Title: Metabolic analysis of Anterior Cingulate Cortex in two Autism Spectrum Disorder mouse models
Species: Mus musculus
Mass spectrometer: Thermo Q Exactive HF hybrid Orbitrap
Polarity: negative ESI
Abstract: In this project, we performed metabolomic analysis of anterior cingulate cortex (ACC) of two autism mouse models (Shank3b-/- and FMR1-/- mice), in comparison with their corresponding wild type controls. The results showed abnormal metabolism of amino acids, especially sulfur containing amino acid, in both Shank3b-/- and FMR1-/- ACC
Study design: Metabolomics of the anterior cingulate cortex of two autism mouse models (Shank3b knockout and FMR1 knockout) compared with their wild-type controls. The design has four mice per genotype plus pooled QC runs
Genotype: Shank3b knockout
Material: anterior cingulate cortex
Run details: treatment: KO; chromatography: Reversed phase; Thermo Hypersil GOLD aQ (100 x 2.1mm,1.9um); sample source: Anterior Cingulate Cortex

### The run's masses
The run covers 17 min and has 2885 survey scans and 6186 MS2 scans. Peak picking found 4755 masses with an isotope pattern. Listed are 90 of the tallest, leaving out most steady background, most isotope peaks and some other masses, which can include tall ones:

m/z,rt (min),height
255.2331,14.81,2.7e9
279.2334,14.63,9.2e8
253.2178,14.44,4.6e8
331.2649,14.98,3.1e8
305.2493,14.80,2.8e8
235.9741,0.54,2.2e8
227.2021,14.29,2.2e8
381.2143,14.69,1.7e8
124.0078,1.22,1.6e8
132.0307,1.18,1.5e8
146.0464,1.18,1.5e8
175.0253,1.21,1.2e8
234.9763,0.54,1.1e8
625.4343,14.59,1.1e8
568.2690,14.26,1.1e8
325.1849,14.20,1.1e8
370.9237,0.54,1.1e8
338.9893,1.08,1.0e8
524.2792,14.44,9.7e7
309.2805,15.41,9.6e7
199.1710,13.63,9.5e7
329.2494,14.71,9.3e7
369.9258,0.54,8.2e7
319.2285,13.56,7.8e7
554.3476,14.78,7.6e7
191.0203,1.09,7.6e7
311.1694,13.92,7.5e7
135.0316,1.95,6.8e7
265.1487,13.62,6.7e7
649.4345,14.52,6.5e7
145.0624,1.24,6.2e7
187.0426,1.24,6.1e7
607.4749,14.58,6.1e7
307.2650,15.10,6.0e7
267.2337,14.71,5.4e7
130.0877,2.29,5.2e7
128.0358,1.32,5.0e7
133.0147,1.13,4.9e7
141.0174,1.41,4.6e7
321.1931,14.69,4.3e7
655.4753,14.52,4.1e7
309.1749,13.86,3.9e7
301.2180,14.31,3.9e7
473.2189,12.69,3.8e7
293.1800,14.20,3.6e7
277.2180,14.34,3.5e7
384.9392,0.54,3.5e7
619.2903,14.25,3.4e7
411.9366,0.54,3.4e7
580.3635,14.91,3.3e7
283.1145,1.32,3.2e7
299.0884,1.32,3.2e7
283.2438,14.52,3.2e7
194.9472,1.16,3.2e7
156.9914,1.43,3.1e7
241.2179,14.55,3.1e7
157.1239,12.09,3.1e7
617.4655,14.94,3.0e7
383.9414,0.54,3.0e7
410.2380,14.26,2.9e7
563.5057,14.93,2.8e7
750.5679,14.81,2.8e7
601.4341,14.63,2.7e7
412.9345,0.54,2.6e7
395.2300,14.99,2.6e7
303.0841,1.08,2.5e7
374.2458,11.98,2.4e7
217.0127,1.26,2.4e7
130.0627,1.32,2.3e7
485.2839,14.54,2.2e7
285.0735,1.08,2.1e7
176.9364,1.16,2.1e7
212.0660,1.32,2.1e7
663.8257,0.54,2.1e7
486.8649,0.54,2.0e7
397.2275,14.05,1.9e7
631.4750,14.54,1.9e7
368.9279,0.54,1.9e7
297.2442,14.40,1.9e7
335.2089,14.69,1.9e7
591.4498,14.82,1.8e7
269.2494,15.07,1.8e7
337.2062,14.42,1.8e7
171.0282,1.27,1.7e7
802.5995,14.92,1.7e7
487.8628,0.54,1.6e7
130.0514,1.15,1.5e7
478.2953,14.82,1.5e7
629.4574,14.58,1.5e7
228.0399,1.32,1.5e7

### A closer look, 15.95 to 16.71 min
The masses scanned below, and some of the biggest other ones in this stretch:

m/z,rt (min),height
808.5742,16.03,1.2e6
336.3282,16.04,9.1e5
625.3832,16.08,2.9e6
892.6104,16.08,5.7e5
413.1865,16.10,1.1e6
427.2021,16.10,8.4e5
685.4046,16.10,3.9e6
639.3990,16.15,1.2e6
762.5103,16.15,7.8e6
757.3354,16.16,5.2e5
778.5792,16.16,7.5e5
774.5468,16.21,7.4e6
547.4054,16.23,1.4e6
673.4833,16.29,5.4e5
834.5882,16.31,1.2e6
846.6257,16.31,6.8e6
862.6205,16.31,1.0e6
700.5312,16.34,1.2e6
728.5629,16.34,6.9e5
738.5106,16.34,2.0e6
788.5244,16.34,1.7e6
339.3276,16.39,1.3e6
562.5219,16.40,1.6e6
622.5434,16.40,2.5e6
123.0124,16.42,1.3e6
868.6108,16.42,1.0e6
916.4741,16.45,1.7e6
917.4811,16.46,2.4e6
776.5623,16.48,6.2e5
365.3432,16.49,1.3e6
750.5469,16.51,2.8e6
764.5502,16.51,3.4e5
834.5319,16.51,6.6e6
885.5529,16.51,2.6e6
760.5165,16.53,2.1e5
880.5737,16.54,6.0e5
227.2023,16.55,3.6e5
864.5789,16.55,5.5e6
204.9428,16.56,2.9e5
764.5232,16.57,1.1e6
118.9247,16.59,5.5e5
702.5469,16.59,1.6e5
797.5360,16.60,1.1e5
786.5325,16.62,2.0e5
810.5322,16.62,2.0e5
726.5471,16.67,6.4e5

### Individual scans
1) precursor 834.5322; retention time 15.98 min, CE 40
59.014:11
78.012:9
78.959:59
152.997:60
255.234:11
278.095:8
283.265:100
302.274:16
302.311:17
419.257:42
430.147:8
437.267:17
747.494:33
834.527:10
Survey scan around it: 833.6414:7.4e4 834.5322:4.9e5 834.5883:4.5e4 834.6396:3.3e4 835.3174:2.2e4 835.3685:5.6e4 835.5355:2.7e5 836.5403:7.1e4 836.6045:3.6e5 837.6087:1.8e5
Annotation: C46H77NO10P-; most likely C46H78NO10P as [M-H]-. No structure assigned. Confidence 0.97. Likely class: Glycerophospholipids.
Fragment ions:
- m/z 834.527 C46H77NO10P- (precursor)
- m/z 419.257 C21H40O6P-
- m/z 283.265 C18H35O2-
- m/z 278.095 C14H17NO3P-
- m/z 255.234 C16H31O2-
- m/z 152.997 C3H6O5P-
- m/z 78.959 O3P-
- m/z 59.014 C2H3O2-

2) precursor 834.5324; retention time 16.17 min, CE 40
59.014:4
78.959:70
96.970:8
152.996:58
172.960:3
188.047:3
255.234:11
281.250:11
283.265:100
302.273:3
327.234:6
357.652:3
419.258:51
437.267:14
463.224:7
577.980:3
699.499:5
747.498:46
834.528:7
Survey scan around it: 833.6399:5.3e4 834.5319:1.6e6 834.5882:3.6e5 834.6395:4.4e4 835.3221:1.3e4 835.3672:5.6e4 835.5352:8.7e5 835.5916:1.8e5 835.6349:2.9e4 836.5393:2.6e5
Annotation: [M-H]- of PS 18:0_22:6, C46H78NO10P (rule-based lipid annotation).
Fragment ions:
- m/z 834.528 C46H77NO10P- (precursor)
- m/z 747.498 C43H72O8P- (C3H5NO2 lost)
- m/z 699.499 C39H72O8P-
- m/z 419.258 C21H40O6P-
- m/z 327.234 C22H31O2-
- m/z 283.265 C18H35O2-
- m/z 281.250 C18H33O2-
- m/z 255.234 C16H31O2-
- m/z 152.996 C3H6O5P-
- m/z 96.970 H2O4P-
- m/z 78.959 O3P-

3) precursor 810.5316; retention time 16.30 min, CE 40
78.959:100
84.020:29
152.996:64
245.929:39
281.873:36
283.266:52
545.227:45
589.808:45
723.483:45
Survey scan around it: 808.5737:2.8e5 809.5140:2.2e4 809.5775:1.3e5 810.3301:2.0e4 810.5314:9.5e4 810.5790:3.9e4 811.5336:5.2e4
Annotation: Best ion formula, uncertain: C44H77NO10P-.

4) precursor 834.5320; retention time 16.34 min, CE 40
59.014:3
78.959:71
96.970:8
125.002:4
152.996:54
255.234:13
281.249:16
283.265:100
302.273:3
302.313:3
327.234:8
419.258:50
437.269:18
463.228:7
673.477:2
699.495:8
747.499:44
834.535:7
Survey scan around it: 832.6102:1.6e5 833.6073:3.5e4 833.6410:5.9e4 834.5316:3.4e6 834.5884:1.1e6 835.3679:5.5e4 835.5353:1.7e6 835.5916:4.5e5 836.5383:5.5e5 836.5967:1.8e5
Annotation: The fragments point to phosphatidylserine: PS 18:0_22:6, C46H78NO10P, [M-H]-.
Fragment ions:
- m/z 834.535 C46H77NO10P- (precursor)
- m/z 747.499 C43H72O8P- (C3H5NO2 lost)
- m/z 463.228 C25H36O6P-
- m/z 437.269 C21H42O7P-
- m/z 419.258 C21H40O6P-
- m/z 327.234 C22H31O2-
- m/z 283.265 C18H35O2-
- m/z 281.249 C18H33O2-
- m/z 255.234 C16H31O2-
- m/z 152.996 C3H6O5P-
- m/z 96.970 H2O4P-
- m/z 78.959 O3P-

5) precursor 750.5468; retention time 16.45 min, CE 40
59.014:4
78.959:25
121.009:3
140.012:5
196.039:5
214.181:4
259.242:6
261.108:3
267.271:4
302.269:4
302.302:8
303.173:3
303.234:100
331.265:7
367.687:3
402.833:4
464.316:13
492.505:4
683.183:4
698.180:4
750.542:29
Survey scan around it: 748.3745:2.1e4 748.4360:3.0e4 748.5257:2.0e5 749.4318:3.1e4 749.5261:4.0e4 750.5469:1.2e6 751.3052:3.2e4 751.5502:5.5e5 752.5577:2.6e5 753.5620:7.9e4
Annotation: C43H77NO7P-; most likely C43H78NO7P as [M-H]-. No structure assigned. Confidence 0.96. Likely class: Glycerophospholipids.
Fragment ions:
- m/z 750.542 C43H77NO7P- (precursor)
- m/z 464.316 C23H47NO6P-
- m/z 331.265 C22H35O2-
- m/z 303.234 C20H31O2-
- m/z 267.271 C18H35O-
- m/z 196.039 C5H11NO5P-
- m/z 140.012 C2H7NO4P-
- m/z 78.959 O3P-
- m/z 59.014 C2H3O2-

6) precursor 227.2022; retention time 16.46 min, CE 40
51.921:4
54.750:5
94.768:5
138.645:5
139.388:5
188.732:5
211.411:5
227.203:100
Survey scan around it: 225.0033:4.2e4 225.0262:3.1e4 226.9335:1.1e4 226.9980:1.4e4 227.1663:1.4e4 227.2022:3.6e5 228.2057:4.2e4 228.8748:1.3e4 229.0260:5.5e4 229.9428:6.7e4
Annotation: Best ion formula, uncertain: C14H27O2-. A better scan would help confirm this.

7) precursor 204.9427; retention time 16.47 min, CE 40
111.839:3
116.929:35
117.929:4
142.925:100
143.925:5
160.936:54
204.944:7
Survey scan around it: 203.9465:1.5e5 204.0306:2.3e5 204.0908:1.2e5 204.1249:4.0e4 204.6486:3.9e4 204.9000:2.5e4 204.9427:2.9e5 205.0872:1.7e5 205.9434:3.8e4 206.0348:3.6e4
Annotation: Reads as inorganic or metal-containing ion. Confidence 0.80.

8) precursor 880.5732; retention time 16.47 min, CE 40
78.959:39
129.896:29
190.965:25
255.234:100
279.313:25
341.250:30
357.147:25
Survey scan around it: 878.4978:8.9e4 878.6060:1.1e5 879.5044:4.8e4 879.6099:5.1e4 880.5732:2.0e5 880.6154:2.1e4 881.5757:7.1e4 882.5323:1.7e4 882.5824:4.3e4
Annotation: Best ion formula, uncertain: C48H83NO11P-. A better scan would help confirm this. Confidence 0.73.
Fragment ions:
- m/z 341.250 C23H33O2-
- m/z 255.234 C16H31O2-
- m/z 78.959 O3P-

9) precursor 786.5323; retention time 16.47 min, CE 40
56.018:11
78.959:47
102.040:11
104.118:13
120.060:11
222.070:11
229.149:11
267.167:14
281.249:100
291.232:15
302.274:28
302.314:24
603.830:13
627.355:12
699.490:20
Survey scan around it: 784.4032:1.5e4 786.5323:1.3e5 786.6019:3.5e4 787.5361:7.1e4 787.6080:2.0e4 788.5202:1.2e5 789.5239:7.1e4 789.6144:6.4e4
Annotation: A weak lead: PS 36:2, C42H78NO10P, [M-H]-. Confidence 0.55.
Fragment ions:
- m/z 627.355 C32H54NO9P-•
- m/z 281.249 C18H33O2-
- m/z 78.959 O3P-

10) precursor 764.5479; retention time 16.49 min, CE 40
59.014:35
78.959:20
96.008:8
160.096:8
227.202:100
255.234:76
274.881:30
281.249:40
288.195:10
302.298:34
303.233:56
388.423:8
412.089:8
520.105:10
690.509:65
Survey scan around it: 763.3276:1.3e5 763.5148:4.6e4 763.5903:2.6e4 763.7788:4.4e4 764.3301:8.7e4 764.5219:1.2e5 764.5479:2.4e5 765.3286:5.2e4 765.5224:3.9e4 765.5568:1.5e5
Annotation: Fragments are those of a phosphatidylcholine. Mass fits PC 14:0_16:0, C38H76NO8P, as [M+CH3COO]-.
Fragment ions:
- m/z 690.509 C37H73NO8P- (C3H6O2 lost)
- m/z 303.233 C20H31O2-
- m/z 281.249 C18H33O2-
- m/z 255.234 C16H31O2-
- m/z 227.202 C14H27O2-
- m/z 78.959 O3P-
- m/z 59.014 C2H3O2-

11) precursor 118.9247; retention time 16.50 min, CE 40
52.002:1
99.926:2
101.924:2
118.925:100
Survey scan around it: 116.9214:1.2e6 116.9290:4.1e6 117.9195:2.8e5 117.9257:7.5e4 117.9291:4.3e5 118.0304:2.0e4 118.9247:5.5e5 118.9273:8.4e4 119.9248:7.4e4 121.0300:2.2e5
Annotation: Reads as inorganic or metal-containing ion. A better scan would help confirm this. Confidence 0.78.

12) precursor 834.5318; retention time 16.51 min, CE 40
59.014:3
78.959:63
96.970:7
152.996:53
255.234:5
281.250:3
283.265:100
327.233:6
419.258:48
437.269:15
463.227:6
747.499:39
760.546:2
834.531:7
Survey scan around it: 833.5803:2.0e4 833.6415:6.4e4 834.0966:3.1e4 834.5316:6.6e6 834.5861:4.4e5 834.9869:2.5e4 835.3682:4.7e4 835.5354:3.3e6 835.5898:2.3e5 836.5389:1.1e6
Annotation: Lipid: PS 18:0_22:6 (C46H78NO10P, [M-H]-).
Fragment ions:
- m/z 834.531 C46H77NO10P- (precursor)
- m/z 747.499 C43H72O8P- (C3H5NO2 lost)
- m/z 463.227 C25H36O6P-
- m/z 437.269 C21H42O7P-
- m/z 419.258 C21H40O6P-
- m/z 327.233 C22H31O2-
- m/z 283.265 C18H35O2-
- m/z 255.234 C16H31O2-
- m/z 152.996 C3H6O5P-
- m/z 96.970 H2O4P-
- m/z 78.959 O3P-

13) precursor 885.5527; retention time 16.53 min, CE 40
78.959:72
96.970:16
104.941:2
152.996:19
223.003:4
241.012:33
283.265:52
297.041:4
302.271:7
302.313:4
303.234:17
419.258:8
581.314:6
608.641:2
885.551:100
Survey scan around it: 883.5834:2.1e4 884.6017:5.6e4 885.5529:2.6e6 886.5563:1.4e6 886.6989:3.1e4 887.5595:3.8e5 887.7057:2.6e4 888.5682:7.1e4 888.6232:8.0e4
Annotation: [M-H]- of PI 18:0_20:4, C47H83O13P (rule-based lipid annotation). Double-bond positions are not determined.
Fragment ions:
- m/z 885.551 C47H82O13P- (precursor)
- m/z 419.258 C21H40O6P-
- m/z 303.234 C20H31O2-
- m/z 297.041 C16H9O6-
- m/z 283.265 C18H35O2-
- m/z 241.012 C6H10O8P-
- m/z 223.003 C6H8O7P-
- m/z 152.996 C3H6O5P-
- m/z 96.970 H2O4P-
- m/z 78.959 O3P-

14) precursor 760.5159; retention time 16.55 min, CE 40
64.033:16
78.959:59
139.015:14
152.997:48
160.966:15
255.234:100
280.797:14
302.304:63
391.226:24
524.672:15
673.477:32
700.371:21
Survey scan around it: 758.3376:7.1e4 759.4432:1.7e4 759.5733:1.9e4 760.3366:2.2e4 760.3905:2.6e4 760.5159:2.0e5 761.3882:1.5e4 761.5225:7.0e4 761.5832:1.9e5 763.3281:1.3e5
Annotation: Ion formula C40H75NO10P-; adduct and structure open. Confidence 1.00. Likely class: Glycerophospholipids.
Fragment ions:
- m/z 391.226 C19H36O6P-
- m/z 255.234 C16H31O2-
- m/z 152.997 C3H6O5P-
- m/z 78.959 O3P-

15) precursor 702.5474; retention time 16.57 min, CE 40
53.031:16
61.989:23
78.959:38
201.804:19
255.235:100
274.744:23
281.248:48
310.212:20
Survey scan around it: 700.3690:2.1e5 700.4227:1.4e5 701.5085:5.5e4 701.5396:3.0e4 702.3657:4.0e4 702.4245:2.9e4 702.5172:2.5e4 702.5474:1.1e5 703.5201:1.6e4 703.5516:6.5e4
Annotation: Best ion formula, uncertain: C39H77NO7P-. Confidence 0.83. Likely class: Glycerophospholipids.
Fragment ions:
- m/z 255.235 C16H31O2-
- m/z 78.959 O3P-

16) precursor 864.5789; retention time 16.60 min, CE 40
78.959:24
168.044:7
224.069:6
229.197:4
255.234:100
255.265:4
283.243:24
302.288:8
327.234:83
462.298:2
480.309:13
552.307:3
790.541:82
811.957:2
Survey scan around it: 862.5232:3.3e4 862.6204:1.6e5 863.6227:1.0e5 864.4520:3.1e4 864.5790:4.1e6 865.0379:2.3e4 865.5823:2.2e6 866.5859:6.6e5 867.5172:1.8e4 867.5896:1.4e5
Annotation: phosphatidylcholine; PC 16:0_22:6; C46H80NO8P; [M+CH3COO]-.
Fragment ions:
- m/z 790.541 C45H77NO8P- (C3H6O2 lost)
- m/z 480.309 C27H44O7-•
- m/z 327.234 C22H31O2-
- m/z 283.243 C21H31-
- m/z 255.234 C16H31O2-
- m/z 168.044 C4H11NO4P-
- m/z 78.959 O3P-

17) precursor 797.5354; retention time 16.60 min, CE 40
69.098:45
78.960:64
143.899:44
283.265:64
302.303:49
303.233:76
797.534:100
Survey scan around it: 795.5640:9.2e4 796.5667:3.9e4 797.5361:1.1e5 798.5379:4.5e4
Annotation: C44H78O10P-; most likely C44H79O10P as [M-H]-. No structure assigned. Confidence 0.80. Likely class: Glycerophospholipids.
Fragment ions:
- m/z 797.534 C44H78O10P- (precursor)
- m/z 303.233 C20H31O2-
- m/z 283.265 C18H35O2-
- m/z 78.960 O3P-

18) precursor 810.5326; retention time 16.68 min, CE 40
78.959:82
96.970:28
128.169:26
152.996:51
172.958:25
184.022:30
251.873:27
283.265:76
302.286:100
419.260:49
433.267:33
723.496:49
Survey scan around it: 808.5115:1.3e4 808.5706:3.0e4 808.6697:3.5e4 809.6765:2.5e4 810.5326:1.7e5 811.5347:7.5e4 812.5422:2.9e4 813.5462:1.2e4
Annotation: Ion formula C44H77NO10P-; adduct and structure open. Confidence 0.97. Likely class: Glycerophospholipids.
Fragment ions:
- m/z 419.260 C28H35O3-
- m/z 302.286 C21H36N-
- m/z 283.265 C18H35O2-
- m/z 152.996 C3H6O5P-
- m/z 96.970 H2O4P-
- m/z 78.959 O3P-

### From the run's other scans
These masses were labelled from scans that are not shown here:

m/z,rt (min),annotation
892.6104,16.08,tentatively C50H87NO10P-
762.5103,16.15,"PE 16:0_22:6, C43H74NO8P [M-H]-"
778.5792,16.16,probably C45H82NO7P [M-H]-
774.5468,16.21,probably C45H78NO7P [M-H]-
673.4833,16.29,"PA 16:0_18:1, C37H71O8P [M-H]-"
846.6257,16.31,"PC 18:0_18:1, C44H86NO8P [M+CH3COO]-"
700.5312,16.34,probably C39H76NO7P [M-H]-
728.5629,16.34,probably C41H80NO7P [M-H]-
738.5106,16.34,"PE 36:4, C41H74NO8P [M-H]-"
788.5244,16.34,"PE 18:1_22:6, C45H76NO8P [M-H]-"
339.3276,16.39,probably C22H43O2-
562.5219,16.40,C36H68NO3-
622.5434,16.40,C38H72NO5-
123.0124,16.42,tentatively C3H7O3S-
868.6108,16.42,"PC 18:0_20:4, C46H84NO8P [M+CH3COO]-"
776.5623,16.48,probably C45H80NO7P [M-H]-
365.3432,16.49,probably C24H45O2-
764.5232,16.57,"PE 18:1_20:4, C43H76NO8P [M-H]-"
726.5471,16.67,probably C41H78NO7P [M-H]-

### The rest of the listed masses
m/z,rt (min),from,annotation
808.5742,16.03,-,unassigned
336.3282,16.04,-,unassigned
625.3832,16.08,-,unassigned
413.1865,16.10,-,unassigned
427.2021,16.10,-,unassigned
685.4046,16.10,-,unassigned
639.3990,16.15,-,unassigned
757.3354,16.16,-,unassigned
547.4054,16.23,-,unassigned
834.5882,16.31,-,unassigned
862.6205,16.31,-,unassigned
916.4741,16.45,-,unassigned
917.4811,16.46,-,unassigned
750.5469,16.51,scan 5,probably C43H78NO7P [M-H]-
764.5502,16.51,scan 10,"PC 14:0_16:0, C38H76NO8P [M+CH3COO]-"
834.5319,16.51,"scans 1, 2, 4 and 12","PS 18:0_22:6, C46H78NO10P [M-H]-"
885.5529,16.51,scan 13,"PI 18:0_20:4, C47H83O13P [M-H]-"
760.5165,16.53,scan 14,C40H75NO10P-
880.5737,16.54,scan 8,tentatively C48H83NO11P-
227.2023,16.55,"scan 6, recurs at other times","tentatively C14H27O2- (perhaps background, or a peak's tail)"
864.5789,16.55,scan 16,"PC 16:0_22:6, C46H80NO8P [M+CH3COO]-"
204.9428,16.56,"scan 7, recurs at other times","probably an inorganic or metal-containing ion (perhaps background, or a peak's tail)"
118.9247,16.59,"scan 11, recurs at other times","probably an inorganic or metal-containing ion (perhaps background, or a peak's tail)"
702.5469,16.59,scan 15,tentatively C39H77NO7P-
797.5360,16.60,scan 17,probably C44H79O10P [M-H]-
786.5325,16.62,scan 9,"tentatively PS 36:2, C42H78NO10P [M-H]-"
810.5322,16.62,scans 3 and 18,tentatively C44H77NO10P-